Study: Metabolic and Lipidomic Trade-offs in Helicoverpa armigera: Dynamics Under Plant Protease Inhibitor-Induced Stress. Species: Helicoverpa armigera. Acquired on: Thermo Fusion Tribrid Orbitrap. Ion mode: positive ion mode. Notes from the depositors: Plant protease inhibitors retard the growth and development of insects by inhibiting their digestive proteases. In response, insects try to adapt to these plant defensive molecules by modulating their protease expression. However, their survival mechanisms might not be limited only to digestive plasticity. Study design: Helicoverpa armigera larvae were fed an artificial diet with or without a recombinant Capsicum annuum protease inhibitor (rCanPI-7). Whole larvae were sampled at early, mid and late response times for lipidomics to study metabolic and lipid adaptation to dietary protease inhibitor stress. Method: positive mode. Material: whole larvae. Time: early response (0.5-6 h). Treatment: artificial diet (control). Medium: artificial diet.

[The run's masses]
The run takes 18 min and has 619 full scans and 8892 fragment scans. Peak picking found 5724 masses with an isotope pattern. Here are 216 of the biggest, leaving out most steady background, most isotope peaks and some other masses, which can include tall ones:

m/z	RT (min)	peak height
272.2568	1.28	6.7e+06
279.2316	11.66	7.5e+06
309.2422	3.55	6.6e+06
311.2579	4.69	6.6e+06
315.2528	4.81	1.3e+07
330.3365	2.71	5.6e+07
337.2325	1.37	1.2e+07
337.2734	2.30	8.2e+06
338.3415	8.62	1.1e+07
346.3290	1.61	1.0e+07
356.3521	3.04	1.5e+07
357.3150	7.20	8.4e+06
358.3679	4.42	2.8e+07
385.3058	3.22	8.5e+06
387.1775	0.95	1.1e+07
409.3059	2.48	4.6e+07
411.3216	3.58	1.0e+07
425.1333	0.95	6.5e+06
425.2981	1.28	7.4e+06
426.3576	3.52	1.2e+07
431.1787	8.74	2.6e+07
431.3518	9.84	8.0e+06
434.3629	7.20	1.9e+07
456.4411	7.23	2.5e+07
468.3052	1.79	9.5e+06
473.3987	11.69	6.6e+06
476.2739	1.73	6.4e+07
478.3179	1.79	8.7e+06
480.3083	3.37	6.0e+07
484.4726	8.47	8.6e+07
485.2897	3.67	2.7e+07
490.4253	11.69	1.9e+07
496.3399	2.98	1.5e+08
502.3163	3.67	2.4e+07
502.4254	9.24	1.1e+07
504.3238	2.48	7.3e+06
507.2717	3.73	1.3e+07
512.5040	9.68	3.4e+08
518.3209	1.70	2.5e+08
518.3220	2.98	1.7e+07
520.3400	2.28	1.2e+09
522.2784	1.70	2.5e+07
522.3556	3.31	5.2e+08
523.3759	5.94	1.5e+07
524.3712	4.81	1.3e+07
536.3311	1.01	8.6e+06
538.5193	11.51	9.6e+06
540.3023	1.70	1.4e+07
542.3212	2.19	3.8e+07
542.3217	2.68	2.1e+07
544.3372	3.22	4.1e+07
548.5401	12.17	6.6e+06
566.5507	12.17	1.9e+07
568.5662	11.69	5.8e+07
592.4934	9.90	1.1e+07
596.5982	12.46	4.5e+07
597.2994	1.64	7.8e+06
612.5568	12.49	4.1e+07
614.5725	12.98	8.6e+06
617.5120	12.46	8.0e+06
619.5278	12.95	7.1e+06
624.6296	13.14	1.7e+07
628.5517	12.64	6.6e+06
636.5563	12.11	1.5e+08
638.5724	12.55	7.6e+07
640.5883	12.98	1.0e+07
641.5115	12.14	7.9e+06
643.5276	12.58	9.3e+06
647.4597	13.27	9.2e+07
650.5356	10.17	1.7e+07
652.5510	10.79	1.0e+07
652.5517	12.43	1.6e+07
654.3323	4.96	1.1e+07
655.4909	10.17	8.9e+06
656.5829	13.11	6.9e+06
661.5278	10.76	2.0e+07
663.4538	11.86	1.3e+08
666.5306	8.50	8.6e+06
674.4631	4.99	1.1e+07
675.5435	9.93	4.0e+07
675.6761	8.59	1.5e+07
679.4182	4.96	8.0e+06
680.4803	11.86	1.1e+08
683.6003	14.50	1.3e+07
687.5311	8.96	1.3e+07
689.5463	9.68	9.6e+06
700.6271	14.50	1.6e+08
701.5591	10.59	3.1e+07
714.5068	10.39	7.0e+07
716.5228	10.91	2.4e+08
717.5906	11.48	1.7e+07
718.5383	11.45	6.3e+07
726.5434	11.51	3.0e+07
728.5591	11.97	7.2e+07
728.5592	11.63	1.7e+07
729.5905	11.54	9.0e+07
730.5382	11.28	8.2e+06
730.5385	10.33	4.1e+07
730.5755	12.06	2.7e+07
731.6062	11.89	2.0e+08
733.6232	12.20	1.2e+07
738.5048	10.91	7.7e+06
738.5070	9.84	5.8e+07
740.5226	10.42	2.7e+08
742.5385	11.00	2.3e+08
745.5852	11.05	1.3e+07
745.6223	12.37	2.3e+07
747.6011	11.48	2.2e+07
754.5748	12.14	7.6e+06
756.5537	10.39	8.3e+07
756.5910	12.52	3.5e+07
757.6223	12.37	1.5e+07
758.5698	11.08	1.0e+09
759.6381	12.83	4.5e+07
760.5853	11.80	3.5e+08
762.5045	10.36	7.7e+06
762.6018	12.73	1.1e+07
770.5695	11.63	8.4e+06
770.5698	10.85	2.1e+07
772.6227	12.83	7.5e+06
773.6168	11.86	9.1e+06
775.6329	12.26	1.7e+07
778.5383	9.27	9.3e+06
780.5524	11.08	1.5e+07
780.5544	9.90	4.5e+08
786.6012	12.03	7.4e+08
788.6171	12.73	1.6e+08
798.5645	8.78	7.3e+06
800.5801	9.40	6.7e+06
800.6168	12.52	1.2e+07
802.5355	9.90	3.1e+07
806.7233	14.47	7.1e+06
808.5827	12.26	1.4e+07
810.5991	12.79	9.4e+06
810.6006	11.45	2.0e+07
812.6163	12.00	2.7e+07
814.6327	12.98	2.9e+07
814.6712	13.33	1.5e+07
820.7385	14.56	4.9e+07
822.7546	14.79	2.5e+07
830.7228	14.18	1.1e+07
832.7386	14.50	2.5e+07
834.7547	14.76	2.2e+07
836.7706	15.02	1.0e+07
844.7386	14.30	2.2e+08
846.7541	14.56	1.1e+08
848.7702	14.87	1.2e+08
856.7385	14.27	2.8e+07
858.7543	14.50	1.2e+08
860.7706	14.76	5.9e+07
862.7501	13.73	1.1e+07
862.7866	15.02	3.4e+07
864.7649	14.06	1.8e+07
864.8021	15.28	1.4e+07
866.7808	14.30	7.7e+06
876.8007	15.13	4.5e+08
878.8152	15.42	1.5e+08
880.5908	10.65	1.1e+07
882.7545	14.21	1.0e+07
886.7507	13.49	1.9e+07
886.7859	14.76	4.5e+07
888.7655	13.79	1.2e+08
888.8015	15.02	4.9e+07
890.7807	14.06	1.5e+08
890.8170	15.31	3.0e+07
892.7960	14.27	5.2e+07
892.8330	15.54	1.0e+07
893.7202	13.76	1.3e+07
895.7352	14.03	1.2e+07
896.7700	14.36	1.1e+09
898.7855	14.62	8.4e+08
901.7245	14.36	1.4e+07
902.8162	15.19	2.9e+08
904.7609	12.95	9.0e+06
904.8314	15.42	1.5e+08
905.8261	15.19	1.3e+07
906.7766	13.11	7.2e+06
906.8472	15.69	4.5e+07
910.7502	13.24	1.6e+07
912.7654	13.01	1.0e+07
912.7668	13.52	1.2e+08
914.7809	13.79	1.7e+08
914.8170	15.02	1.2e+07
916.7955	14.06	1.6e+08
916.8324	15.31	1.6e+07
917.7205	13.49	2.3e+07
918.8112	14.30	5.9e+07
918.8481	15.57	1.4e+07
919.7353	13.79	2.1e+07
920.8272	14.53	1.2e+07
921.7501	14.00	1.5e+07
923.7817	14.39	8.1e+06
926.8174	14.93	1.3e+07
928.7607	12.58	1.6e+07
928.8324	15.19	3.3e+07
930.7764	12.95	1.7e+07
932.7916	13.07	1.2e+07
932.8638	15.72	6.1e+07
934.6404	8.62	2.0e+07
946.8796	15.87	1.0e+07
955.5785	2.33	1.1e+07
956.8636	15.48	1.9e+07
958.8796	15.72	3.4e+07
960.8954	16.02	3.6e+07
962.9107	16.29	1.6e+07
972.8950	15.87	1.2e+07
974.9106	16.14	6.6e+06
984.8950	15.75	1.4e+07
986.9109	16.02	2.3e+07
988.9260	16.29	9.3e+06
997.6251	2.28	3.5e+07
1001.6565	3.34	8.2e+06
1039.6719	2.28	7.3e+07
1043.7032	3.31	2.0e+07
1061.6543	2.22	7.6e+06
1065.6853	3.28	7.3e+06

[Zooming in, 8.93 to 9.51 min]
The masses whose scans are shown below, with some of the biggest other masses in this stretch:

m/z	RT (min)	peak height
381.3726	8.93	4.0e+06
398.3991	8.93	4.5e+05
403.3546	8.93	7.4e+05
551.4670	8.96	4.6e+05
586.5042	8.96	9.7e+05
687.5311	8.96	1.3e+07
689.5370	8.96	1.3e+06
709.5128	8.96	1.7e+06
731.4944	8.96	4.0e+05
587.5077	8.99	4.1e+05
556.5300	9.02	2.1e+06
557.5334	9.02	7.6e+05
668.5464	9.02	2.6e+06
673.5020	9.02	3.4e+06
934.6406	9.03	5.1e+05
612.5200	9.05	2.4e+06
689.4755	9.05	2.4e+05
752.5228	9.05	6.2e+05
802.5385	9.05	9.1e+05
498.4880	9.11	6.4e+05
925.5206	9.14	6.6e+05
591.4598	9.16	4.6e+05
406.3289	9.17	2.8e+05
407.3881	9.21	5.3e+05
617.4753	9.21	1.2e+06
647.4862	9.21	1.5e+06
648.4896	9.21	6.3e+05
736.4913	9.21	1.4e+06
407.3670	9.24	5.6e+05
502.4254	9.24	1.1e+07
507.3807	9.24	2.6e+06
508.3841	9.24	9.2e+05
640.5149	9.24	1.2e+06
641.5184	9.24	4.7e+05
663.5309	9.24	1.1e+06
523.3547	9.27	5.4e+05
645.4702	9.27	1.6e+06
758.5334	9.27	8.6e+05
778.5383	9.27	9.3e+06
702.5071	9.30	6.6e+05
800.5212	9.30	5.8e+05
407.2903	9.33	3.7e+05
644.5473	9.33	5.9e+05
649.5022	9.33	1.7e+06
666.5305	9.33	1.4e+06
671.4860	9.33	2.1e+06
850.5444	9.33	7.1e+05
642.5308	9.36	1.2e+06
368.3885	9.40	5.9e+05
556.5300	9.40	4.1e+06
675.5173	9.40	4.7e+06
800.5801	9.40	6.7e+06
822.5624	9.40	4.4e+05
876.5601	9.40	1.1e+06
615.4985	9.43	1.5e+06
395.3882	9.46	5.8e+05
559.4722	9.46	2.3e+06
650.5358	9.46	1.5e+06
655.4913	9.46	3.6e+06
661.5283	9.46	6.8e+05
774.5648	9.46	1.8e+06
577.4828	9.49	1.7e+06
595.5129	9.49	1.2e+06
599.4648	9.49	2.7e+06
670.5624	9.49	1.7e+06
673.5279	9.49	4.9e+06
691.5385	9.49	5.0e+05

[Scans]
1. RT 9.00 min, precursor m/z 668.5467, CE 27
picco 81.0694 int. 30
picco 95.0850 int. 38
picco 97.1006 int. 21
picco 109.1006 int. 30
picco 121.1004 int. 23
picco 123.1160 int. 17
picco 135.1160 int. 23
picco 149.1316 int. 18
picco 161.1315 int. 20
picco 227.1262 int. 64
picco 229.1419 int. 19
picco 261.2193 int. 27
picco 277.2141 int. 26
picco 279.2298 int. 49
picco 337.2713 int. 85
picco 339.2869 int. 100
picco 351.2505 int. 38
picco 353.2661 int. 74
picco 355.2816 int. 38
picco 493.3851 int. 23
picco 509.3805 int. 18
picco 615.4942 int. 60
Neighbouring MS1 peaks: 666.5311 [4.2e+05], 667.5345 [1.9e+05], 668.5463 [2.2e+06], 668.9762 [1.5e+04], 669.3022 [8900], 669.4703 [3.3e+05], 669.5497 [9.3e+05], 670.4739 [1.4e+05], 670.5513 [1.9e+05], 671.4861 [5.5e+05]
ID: Ion formula C39H74NO7+; adduct and structure open. Estimated probability 0.98.

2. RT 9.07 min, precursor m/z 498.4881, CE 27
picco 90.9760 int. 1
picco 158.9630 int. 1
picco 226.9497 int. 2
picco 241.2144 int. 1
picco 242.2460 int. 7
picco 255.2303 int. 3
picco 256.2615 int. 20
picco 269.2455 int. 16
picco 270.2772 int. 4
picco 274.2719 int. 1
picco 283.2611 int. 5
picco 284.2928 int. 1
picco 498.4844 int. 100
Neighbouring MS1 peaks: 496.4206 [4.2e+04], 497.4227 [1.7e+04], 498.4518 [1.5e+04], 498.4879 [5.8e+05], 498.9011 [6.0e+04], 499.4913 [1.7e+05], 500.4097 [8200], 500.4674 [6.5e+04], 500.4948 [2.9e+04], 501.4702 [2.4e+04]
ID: Peaks explained: 269.2455 C17H33O2+, 256.2615 C16H34NO+, 242.2460 C15H32NO+. Precursor ion composition C31H64NO3+; no structure assigned.

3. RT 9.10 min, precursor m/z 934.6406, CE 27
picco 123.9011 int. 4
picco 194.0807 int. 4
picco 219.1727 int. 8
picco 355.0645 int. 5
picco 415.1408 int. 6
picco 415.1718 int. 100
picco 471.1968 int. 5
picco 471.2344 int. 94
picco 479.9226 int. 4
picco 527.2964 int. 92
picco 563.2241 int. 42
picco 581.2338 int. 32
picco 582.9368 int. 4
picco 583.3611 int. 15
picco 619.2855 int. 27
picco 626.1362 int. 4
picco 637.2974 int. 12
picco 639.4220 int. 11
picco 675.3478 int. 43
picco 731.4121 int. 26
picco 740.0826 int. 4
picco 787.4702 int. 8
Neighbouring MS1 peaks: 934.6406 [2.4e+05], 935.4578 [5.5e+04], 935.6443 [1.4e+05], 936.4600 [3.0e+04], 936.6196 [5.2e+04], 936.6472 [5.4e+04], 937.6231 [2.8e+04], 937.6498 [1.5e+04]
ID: Peaks explained: 471.2344 C27H35O7+, 415.1718 C23H27O7+. [M+NH4]+ of C56H84O10; best candidate, uncertain: CC(C)(C)c1cc(CCC(=O)OCC(CO)(COC(=O)CCc2cc(C(C)(C)C)c(O)c(C(C)(C)C)c2)COC(=O)CCc2cc(C(C)(C)C)c(O)c(C(C)(C)C)c2)cc(C(C)(C)C)c1O. Estimated probability 0.69.
Possible structures for C56H84O10 [M+NH4]+ (probability): CC(C)(C)c1cc(CCC(=O)OCC(CO)(COC(=O)CCc2cc(C(C)(C)C)c(O)c(C(C)(C)C)c2)COC(=O)CCc2cc(C(C)(C)C)c(O)c(C(C)(C)C)c2)cc(C(C)(C)C)c1O, p=69%; other, p=31%

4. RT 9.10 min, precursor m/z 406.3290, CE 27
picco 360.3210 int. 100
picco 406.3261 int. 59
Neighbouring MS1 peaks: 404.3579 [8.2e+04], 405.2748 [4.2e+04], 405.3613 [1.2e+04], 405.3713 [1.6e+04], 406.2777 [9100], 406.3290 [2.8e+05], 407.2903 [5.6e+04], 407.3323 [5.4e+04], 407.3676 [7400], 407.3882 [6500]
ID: Losses from the precursor: CH2O2 to 360.3210. Ion formula probably C23H45NNaO3+. Estimated probability 0.82.
Possible structures for C23H45NO3 [M+Na]+ (probability): Serinolamide A, CCCCCCCCCCCCCC=CCCC(=O)N(C)C(CO)COC, p=14%; other, p=86%

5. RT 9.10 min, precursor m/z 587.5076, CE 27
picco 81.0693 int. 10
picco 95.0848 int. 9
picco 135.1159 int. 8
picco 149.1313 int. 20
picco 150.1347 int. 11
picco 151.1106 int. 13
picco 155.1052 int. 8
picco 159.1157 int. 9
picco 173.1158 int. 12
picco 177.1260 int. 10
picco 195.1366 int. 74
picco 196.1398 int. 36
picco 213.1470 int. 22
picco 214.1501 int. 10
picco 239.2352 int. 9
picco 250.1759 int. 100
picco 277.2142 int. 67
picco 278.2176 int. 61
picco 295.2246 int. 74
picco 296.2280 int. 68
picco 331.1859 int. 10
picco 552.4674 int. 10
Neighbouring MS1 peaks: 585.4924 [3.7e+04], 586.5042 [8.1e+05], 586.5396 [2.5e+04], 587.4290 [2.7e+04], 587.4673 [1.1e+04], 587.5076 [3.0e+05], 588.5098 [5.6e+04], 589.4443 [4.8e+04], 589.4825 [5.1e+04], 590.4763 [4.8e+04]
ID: Ion C34H68NO6+, likely [M+NH4]+ of C34H64O6; structure open. What was isolated is the M+1 isotope of that ion. Estimated probability 0.85.

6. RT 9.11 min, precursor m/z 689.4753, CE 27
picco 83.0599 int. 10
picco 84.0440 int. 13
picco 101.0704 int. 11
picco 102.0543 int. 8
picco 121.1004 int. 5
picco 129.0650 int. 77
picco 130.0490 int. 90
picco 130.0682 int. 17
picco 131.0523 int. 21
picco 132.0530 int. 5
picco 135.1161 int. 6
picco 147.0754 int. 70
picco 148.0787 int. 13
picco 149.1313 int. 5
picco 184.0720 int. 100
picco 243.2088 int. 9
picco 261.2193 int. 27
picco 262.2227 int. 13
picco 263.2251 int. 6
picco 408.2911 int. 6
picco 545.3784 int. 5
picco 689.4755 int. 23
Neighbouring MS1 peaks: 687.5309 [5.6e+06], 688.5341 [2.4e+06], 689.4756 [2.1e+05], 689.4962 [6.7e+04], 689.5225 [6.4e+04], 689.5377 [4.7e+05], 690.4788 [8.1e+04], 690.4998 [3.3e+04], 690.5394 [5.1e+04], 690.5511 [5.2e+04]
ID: Elutes with scan 1, and the two masses fit one molecule, C39H70O7, as [M+NH4]+ there and [M+K]+ here. Going by this scan only: Fragments with one fitting formula: 147.0754 C5H11N2O3+, 130.0490 C5H8NO3+, 129.0650 C5H9N2O2+, 101.0704 C4H9N2O+, 84.0440 C4H6NO+. No confident formula. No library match. The spectrum may be mixed.

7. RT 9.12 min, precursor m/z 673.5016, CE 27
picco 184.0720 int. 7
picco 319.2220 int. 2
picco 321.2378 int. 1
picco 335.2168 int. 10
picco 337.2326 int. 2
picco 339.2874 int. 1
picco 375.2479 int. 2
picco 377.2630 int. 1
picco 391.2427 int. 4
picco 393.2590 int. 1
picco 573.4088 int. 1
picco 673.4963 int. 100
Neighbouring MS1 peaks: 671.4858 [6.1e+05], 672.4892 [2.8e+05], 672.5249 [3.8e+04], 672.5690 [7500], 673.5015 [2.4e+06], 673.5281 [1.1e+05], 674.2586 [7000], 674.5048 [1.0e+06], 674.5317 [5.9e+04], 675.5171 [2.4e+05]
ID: Comes out with scan 1, and the two masses fit one molecule, C39H70O7, as [M+NH4]+ there and [M+Na]+ here. From this scan alone: Formula candidates: C39H70NaO7+ 0.65. The first would be C39H70O7 as [M+Na]+. Under C39H70NaO7+: assigned product ions: 391.2427 C21H36NaO5+, 335.2168 C18H32NaO4+. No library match.

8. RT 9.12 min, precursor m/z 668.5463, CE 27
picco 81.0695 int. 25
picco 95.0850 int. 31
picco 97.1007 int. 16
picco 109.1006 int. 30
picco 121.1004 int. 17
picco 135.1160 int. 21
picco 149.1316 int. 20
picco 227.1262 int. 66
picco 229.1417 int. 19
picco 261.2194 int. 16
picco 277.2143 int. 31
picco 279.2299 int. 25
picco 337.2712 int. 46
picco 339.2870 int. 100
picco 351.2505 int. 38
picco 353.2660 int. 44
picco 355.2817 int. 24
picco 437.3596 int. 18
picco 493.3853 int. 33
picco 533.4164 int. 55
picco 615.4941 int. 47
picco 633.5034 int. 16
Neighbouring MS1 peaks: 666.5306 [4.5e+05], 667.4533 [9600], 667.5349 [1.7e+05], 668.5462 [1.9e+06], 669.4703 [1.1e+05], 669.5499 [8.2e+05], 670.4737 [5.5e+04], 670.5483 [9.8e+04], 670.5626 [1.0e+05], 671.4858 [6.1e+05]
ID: Ion formula probably C39H74NO7+. Estimated probability 0.78.

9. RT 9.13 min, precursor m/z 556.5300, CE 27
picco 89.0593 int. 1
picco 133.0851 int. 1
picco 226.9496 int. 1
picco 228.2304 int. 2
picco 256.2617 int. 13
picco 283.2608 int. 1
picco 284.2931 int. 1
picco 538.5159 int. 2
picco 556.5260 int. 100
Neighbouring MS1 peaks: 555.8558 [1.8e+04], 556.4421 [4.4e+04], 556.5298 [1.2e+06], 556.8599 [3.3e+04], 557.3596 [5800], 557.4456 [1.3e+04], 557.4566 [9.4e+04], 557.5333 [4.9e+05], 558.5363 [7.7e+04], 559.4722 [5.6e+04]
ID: Losses from the precursor: H2O to 538.5159. Likely the lipid Cer 34:0;O3 (C34H69NO4, [M+H]+). Estimated probability 0.73.

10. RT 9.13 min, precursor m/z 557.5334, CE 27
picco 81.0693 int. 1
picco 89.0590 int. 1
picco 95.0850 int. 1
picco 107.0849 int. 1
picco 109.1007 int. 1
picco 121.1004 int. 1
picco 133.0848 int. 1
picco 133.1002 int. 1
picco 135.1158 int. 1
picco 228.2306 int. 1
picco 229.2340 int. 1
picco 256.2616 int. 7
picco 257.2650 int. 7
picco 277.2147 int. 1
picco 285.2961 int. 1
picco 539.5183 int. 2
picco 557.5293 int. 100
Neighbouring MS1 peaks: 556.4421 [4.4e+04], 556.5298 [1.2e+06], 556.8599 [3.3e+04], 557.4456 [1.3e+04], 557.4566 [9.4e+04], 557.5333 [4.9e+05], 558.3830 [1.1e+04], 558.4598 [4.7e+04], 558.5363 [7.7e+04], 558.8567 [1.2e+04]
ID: Losses from the precursor: H2O to 539.5183. A weak lead: Cer 34:0;O3, C34H69NO4, [M+H]+. What was isolated is the M+1 isotope of that ion. Estimated probability 0.68.

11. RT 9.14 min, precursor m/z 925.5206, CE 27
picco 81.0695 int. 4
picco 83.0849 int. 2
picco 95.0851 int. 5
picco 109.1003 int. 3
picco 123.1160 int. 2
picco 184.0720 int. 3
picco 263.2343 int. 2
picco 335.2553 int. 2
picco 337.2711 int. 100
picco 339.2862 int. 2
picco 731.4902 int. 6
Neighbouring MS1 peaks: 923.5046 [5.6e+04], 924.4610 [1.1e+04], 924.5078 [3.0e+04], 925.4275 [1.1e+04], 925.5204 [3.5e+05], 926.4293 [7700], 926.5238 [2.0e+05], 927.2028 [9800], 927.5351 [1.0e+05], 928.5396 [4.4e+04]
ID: Likely DLCL 36:4, CCCCCC=CC=CCCCCCCCCC(=O)OCC(O)COP(=O)(O)OCC(O)COP(=O)(O)OCC(O)COC(=O)CCCCCCCCC=CC=CCCCCC or a close isomer (C45H82O15P2, [M+H]+). Estimated probability 0.74.
Possible structures for C45H82O15P2 [M+H]+ (probability): DLCL 36:4, CCCCCC=CC=CCCCCCCCCC(=O)OCC(O)COP(=O)(O)OCC(O)COP(=O)(O)OCC(O)COC(=O)CCCCCCCCC=CC=CCCCCC, p=39%; other, p=61%

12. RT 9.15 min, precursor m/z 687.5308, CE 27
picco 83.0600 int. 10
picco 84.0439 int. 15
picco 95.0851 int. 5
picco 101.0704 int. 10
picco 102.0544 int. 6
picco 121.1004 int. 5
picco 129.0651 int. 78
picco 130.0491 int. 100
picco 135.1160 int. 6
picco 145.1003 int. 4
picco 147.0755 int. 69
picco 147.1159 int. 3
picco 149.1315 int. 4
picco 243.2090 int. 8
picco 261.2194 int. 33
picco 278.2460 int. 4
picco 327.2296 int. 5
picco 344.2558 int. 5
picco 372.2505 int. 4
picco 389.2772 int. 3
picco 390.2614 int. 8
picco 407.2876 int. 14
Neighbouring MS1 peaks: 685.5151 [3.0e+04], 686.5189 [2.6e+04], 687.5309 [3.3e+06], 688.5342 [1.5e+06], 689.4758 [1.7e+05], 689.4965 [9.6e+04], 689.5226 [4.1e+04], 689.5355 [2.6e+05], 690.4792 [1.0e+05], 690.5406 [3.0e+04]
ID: Peaks explained: 407.2876 C23H39N2O4+, 261.2194 C18H29O+, 147.0755 C5H11N2O3+, 130.0491 C5H8NO3+, 129.0651 C5H9N2O2+, 84.0439 C4H6NO+. [M+H]+ of C41H70N2O6; a weak lead is CCCCCC=CCC=CCCCCCCCC(=O)OC(C)CCCC=CCC=CCCCCCCCC(=O)NC(CCC(N)=O)C(=O)O or something close to it. Estimated probability 0.52.
Possible structures for C41H70N2O6 [M+H]+ (probability): CCCCCC=CCC=CCCCCCCCC(=O)OC(C)CCCC=CCC=CCCCCCCCC(=O)NC(CCC(N)=O)C(=O)O, p=29%; CCCCCC=CCC=CCCCCCCCC(=O)OC(C=CCC=CCCCCC)CCCCCCC(=O)NC(CCC(N)=O)C(=O)O (in silico), p=4%; other, p=67%

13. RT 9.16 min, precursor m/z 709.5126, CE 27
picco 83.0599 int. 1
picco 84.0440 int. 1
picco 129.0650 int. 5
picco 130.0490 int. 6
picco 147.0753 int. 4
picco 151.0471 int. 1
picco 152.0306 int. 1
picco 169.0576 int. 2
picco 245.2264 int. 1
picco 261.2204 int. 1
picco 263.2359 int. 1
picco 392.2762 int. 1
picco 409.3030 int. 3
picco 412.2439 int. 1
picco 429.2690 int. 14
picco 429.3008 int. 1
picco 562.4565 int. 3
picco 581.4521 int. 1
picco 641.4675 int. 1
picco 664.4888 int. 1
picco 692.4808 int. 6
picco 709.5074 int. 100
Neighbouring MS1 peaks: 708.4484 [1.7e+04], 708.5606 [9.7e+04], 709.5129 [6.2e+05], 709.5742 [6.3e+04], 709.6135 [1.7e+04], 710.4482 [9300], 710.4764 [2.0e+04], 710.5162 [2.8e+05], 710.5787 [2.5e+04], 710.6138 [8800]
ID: Elutes with scan 12, and the two masses fit one molecule, C41H70N2O6, as [M+H]+ there and [M+Na]+ here. The ion is then C41H70N2NaO6+.
Possible structures for C41H70N2O6 [M+Na]+ (probability): CCCCCC=CCC=CCCCCCCCC(=O)OC(C)CCCC=CCC=CCCCCCCCC(=O)NC(CCC(N)=O)C(=O)O, p=35%; other, p=65%

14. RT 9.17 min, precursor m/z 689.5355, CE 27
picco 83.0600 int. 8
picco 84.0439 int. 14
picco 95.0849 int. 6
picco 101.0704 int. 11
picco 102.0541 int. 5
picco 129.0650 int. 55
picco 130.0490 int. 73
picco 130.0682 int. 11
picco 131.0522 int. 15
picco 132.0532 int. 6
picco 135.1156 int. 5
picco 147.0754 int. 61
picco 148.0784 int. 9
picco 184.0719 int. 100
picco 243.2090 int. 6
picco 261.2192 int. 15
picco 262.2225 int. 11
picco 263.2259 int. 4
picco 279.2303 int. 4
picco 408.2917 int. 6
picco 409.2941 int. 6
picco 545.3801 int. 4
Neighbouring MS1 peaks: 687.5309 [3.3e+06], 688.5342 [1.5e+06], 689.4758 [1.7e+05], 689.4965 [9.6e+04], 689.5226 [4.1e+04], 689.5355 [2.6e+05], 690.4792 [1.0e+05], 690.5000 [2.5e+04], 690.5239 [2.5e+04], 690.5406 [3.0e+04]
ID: Fragments with one fitting formula: 147.0754 C5H11N2O3+, 130.0490 C5H8NO3+, 129.0650 C5H9N2O2+, 101.0704 C4H9N2O+, 84.0439 C4H6NO+. No confident formula. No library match. The spectrum may be mixed.

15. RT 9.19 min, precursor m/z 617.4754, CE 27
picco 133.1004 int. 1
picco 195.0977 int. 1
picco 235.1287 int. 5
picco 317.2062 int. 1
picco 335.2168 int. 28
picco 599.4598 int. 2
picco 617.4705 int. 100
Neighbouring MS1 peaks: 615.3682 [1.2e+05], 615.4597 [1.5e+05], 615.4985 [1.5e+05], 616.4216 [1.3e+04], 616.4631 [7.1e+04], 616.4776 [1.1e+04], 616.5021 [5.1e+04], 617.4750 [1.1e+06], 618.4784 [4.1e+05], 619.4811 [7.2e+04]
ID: Ion C36H66NaO6+, likely [M+Na]+ of C36H66O6; structure open. Estimated probability 0.90. Likely class: Fatty Acyls.

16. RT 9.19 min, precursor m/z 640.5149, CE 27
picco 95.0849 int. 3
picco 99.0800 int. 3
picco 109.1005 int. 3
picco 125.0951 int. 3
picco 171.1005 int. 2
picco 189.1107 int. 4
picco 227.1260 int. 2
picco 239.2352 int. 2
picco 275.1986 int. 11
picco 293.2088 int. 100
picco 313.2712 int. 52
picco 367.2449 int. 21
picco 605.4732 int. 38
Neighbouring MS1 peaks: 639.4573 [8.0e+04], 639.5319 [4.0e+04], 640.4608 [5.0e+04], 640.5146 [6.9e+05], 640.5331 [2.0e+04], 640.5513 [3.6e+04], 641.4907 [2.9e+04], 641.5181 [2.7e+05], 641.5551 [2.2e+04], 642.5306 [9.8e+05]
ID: Peaks explained: 605.4732 C37H65O6+, 367.2449 C21H35O5+, 313.2712 C19H37O3+, 293.2088 C18H29O3+. Ion formula C37H70NO7+; adduct and structure open. Estimated probability 0.96.

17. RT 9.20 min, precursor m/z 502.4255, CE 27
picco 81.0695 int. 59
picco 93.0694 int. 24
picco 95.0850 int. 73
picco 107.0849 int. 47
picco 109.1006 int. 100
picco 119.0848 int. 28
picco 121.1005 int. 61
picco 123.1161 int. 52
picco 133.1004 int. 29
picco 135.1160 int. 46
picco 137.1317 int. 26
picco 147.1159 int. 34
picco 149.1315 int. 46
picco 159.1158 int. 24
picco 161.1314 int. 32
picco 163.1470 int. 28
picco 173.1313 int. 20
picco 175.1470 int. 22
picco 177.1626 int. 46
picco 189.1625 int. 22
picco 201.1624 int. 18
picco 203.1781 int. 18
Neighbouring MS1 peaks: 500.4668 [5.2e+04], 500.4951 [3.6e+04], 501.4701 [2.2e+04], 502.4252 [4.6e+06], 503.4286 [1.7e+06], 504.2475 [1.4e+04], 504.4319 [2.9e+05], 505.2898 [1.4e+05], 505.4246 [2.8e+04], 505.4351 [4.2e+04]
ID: Fragment formulas: 121.1005 C9H13+, 109.1006 C8H13+, 95.0850 C7H11+, 81.0695 C6H9+. Ion formula C32H56NO3+; adduct and structure open. Estimated probability 1.00.

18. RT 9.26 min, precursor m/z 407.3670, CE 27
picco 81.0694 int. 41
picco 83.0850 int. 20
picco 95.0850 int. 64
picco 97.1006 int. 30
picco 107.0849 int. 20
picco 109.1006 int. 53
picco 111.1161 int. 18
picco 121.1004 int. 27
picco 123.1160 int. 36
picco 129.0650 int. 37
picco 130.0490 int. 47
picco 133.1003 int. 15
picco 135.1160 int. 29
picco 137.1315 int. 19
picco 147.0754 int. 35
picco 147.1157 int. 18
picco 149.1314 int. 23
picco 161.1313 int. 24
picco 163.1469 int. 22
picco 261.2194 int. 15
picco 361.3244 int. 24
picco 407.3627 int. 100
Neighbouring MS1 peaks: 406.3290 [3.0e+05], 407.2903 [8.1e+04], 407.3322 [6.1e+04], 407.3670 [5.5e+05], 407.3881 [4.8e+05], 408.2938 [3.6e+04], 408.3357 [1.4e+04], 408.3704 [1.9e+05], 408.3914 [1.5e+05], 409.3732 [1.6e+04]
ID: Ion formula C30H47+; adduct and structure open. Estimated probability 0.97.

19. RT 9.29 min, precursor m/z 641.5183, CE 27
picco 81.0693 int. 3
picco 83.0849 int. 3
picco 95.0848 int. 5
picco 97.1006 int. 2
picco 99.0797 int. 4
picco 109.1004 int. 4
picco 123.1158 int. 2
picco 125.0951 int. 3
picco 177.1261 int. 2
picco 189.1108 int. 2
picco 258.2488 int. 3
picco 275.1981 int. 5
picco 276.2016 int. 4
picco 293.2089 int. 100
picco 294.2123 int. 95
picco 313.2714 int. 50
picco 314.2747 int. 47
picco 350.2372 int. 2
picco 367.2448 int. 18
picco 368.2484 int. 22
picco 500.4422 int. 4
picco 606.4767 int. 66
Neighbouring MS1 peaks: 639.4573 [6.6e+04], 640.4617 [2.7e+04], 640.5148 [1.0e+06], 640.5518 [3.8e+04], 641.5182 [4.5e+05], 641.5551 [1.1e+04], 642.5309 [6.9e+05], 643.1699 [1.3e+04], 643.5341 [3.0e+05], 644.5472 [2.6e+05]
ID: Losses from the precursor: H2O + NH3 to 606.4767. Ion formula probably C37H70NO7+. What was isolated is the M+1 isotope of that ion.

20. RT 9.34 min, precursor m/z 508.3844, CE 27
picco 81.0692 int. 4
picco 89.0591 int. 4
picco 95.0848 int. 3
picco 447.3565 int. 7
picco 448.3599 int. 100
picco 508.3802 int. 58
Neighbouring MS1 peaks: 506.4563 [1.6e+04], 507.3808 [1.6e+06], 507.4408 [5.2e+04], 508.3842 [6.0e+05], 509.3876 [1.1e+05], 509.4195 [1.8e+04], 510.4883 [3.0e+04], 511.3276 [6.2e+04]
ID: Losses from the precursor: C2H4O2 to 448.3599. Ion formula C32H52NaO3+; adduct and structure open. What was isolated is the M+1 isotope of that ion.

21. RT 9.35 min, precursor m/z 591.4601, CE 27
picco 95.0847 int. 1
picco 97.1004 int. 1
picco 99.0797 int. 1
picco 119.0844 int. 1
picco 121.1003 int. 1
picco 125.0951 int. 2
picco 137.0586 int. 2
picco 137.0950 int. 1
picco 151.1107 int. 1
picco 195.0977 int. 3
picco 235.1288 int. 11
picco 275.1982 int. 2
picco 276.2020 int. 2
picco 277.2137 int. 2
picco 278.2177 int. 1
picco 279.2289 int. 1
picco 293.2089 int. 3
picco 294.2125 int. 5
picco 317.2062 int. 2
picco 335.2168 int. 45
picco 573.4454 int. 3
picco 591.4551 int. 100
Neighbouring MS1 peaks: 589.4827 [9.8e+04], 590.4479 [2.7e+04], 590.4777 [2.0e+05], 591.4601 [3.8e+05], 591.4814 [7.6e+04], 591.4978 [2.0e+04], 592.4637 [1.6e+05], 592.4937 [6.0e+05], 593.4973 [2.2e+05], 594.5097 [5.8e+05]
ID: Ion C34H64NaO6+, likely [M+Na]+ of C34H64O6; structure open. This ion alone may not settle the call. Estimated probability 0.85.

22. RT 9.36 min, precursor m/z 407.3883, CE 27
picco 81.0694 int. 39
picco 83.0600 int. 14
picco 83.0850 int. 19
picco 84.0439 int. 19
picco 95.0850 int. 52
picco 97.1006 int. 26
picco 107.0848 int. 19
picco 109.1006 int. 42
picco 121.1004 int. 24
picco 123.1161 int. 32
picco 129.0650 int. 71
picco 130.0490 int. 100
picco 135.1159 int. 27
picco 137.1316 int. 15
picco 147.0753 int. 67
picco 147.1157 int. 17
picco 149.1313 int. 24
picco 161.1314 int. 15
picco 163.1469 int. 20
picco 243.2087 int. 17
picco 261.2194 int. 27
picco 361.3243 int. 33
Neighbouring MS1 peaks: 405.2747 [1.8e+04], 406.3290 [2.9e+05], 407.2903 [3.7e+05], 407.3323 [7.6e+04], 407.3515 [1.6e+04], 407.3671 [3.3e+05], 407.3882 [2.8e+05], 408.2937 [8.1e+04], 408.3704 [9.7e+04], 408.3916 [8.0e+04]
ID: Ion formula probably C27H51O2+. This spectrum alone may not be enough to confirm it. Estimated probability 0.67. The spectrum may be mixed.

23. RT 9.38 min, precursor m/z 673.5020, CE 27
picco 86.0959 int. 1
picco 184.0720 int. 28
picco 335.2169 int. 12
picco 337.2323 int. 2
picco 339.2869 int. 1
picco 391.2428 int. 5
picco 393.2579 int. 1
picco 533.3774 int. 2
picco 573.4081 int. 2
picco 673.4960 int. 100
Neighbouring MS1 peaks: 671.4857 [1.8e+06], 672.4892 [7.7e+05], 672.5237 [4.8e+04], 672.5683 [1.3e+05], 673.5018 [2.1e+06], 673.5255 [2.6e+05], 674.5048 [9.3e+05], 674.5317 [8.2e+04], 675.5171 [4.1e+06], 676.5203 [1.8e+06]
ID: This mass peaks at the same time as that of scan 1, and the two masses fit one molecule, C39H70O7, as [M+NH4]+ there and [M+Na]+ here. From this scan alone: Formula candidates: C39H70NaO7+ 0.19. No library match.

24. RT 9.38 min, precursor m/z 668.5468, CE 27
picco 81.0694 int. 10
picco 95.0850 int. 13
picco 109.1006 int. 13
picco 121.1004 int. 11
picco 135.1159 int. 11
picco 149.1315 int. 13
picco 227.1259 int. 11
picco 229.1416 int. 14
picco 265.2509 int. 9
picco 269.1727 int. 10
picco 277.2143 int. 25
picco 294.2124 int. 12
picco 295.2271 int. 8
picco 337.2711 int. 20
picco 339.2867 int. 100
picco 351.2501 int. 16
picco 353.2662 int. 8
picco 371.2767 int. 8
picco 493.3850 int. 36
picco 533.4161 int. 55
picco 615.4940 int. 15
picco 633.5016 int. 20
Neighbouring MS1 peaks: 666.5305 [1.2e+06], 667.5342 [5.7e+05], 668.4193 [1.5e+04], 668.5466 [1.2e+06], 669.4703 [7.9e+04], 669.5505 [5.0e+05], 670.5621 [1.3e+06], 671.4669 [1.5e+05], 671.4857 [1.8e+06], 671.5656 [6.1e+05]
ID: Ion formula probably C39H74NO7+.

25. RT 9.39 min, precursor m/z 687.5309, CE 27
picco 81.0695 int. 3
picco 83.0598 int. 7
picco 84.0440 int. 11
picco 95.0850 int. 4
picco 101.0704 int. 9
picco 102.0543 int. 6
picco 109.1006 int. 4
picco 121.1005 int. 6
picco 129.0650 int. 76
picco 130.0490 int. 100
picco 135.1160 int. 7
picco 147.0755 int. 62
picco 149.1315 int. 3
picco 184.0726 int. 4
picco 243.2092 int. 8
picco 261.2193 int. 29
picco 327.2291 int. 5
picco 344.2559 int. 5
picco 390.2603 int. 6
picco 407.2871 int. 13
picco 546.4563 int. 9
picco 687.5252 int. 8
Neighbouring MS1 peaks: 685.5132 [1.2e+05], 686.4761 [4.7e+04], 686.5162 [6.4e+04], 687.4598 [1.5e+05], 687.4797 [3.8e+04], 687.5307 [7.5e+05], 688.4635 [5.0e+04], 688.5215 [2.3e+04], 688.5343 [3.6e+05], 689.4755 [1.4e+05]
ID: Fragments: 407.2871 C23H39N2O4+, 261.2193 C18H29O+, 147.0755 C5H11N2O3+, 130.0490 C5H8NO3+, 129.0650 C5H9N2O2+, 84.0440 C4H6NO+. [M+H]+ of C41H70N2O6; a weak lead is CCCCCC=CCC=CCCCCCCCC(=O)OC(C)CCCC=CCC=CCCCCCCCC(=O)NC(CCC(N)=O)C(=O)O or something close to it. Estimated probability 0.52.
Possible structures for C41H70N2O6 [M+H]+ (probability): CCCCCC=CCC=CCCCCCCCC(=O)OC(C)CCCC=CCC=CCCCCCCCC(=O)NC(CCC(N)=O)C(=O)O, p=29%; CCCCCC=CCC=CCCCCCCCC(=O)OC(C=CCC=CCCCCC)CCCCCCC(=O)NC(CCC(N)=O)C(=O)O (in silico), p=4%; other, p=67%

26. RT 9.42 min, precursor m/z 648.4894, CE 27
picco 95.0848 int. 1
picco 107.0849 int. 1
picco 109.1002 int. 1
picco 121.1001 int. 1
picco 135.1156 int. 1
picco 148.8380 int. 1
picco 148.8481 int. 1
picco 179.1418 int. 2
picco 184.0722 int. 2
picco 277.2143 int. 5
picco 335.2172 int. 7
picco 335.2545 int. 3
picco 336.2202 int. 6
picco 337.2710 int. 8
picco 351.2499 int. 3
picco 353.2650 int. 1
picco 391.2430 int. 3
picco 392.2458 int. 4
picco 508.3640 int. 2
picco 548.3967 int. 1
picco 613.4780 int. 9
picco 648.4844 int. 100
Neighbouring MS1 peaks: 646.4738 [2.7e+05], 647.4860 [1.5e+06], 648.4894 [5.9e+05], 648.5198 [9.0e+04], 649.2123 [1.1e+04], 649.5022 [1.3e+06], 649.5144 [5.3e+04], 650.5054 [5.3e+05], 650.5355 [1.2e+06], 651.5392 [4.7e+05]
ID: Ion C37H68NaO7+, likely [M+Na]+ of C37H68O7; structure open. What was isolated is the M+1 isotope of that ion. Estimated probability 0.75.

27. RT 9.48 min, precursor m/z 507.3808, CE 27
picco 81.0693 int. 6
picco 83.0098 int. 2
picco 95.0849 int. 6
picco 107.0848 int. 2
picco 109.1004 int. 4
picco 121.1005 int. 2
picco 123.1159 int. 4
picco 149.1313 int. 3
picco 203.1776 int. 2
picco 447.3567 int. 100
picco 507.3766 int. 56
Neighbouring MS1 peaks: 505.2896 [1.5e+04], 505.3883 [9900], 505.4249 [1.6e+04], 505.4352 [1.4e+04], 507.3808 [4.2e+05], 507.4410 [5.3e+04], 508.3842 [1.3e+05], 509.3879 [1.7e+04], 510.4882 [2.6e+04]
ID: This mass peaks at the same time as that of scan 17, and the two masses fit one molecule, C32H52O3, as [M+NH4]+ there and [M+Na]+ here. The ion is then C32H52NaO3+.

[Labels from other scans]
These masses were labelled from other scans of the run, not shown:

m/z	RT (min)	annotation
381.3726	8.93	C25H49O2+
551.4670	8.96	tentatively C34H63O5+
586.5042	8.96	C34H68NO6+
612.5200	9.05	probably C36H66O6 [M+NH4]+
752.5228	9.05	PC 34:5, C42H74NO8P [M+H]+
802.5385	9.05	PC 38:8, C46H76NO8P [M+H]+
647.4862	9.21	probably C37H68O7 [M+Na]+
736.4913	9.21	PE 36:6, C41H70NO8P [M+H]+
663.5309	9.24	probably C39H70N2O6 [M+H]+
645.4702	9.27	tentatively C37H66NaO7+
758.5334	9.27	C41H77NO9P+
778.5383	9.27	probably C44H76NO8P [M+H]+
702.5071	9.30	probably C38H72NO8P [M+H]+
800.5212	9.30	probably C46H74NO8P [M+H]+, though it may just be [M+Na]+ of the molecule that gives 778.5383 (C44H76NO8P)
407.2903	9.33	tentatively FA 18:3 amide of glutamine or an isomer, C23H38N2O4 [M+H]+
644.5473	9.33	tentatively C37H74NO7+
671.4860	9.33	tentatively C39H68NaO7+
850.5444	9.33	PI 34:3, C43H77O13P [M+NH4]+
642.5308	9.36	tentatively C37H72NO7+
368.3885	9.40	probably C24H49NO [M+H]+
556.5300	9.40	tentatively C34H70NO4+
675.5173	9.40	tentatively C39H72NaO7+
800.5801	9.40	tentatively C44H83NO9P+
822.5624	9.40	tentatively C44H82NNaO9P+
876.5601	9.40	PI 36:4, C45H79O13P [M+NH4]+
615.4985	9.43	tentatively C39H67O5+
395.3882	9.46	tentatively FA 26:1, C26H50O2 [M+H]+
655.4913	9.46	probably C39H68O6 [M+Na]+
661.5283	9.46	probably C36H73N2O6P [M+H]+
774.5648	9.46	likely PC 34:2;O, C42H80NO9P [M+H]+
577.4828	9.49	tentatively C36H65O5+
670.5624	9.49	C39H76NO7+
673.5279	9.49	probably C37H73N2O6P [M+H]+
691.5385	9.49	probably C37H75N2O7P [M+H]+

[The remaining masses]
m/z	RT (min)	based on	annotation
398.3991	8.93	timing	probably [M+NH4]+ of the molecule that gives 381.3726 (C25H48O2)
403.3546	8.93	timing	probably [M+Na]+ of the molecule that gives 381.3726 (C25H48O2)
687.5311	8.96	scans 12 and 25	tentatively CCCCCC=CCC=CCCCCCCCC(=O)OC(C)CCCC=CCC=CCCCCCCCC(=O)NC(CCC(N)=O)C(=O)O or an isomer, C41H70N2O6 [M+H]+
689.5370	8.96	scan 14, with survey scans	probably an isotope peak of 687.5311
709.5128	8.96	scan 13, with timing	probably [M+Na]+ of the molecule that gives 687.5311 (C41H70N2O6)
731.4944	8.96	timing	probably [M+2Na-H]+ of the molecule that gives 687.5311 (C41H70N2O6)
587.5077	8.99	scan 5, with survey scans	probably an isotope peak of 586.5042
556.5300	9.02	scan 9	likely Cer 34:0;O3, C34H69NO4 [M+H]+
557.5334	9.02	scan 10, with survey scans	probably an isotope peak of 556.5300
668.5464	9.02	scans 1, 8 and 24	C39H74NO7+, which with 673.5020 and 689.4755 fits [M+NH4]+ of C39H70O7
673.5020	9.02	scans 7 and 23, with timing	probably [M+Na]+ of the molecule that gives 668.5464 (C39H70O7)
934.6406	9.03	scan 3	tentatively CC(C)(C)c1cc(CCC(=O)OCC(CO)(COC(=O)CCc2cc(C(C)(C)C)c(O)c(C(C)(C)C)c2)COC(=O)CCc2cc(C(C)(C)C)c(O)c(C(C)(C)C)c2)cc(C(C)(C)C)c1O, C56H84O10 [M+NH4]+, usually a lab contaminant
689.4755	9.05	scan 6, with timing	probably [M+K]+ of the molecule that gives 668.5464 (C39H70O7)
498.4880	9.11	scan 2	C31H64NO3+
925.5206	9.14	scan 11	likely DLCL 36:4 or an isomer, C45H82O15P2 [M+H]+
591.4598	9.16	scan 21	probably C34H64O6 [M+Na]+
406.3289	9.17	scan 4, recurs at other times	tentatively C23H45NNaO3+ (perhaps background, or a peak's tail)
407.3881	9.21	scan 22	tentatively C27H51O2+ (the spectrum may be mixed)
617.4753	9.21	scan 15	probably C36H66O6 [M+Na]+
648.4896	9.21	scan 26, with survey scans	probably an isotope peak of 647.4862
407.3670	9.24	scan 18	C30H47+
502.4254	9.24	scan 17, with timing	probably [M+NH4]+ of the molecule that gives 507.3807 (C32H52O3)
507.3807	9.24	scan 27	probably C32H52O3 [M+Na]+
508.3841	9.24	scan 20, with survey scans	probably an isotope peak of 507.3807
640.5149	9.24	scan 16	C37H70NO7+
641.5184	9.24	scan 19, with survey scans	probably an isotope peak of 640.5149
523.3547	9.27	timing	probably [M+K]+ of the molecule that gives 507.3807 (C32H52O3)
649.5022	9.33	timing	probably [M+H]+ of the molecule that gives 671.4860 (tentatively C39H68O7)
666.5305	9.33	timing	probably [M+NH4]+ of the molecule that gives 671.4860 (tentatively C39H68O7)
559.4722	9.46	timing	probably [M+H-H2O]+ of the molecule that gives 577.4828 (tentatively C36H64O5)
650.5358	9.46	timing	probably [M+NH4]+ of the molecule that gives 655.4913 (C39H68O6)
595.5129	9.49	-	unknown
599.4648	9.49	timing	probably [M+Na]+ of the molecule that gives 577.4828 (tentatively C36H64O5)

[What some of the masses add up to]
- At 8.93 min, 3 masses probably come from one molecule, C25H48O2: 381.3726 [M+H]+, 403.3546 [M+Na]+ and 398.3991 [M+NH4]+.
- At 8.96 min, 3 masses probably come from one molecule, tentatively CCCCCC=CCC=CCCCCCCCC(=O)OC(C)CCCC=CCC=CCCCCCCCC(=O)NC(CCC(N)=O)C(=O)O or an isomer (C41H70N2O6): 687.5311 [M+H]+, 709.5128 [M+Na]+ and 731.4944 [M+2Na-H]+.
- At 9.02 min, 3 masses probably come from one molecule, C39H70O7: 668.5464 [M+NH4]+, 673.5020 [M+Na]+ and 689.4755 [M+K]+.
- At 9.24 min, 3 masses probably come from one molecule, C32H52O3: 507.3807 [M+Na]+, 502.4254 [M+NH4]+ and 523.3547 [M+K]+.
- At 9.33 min, 3 masses probably come from one molecule, C39H68O7: 671.4860 [M+Na]+, 649.5022 [M+H]+ and 666.5305 [M+NH4]+.
- At 9.46 min, 2 masses probably come from one molecule, C39H68O6: 655.4913 [M+Na]+ and 650.5358 [M+NH4]+.
- At 9.49 min, 3 masses probably come from one molecule, C36H64O5: 577.4828 [M+H]+, 599.4648 [M+Na]+ and 559.4722 [M+H-H2O]+.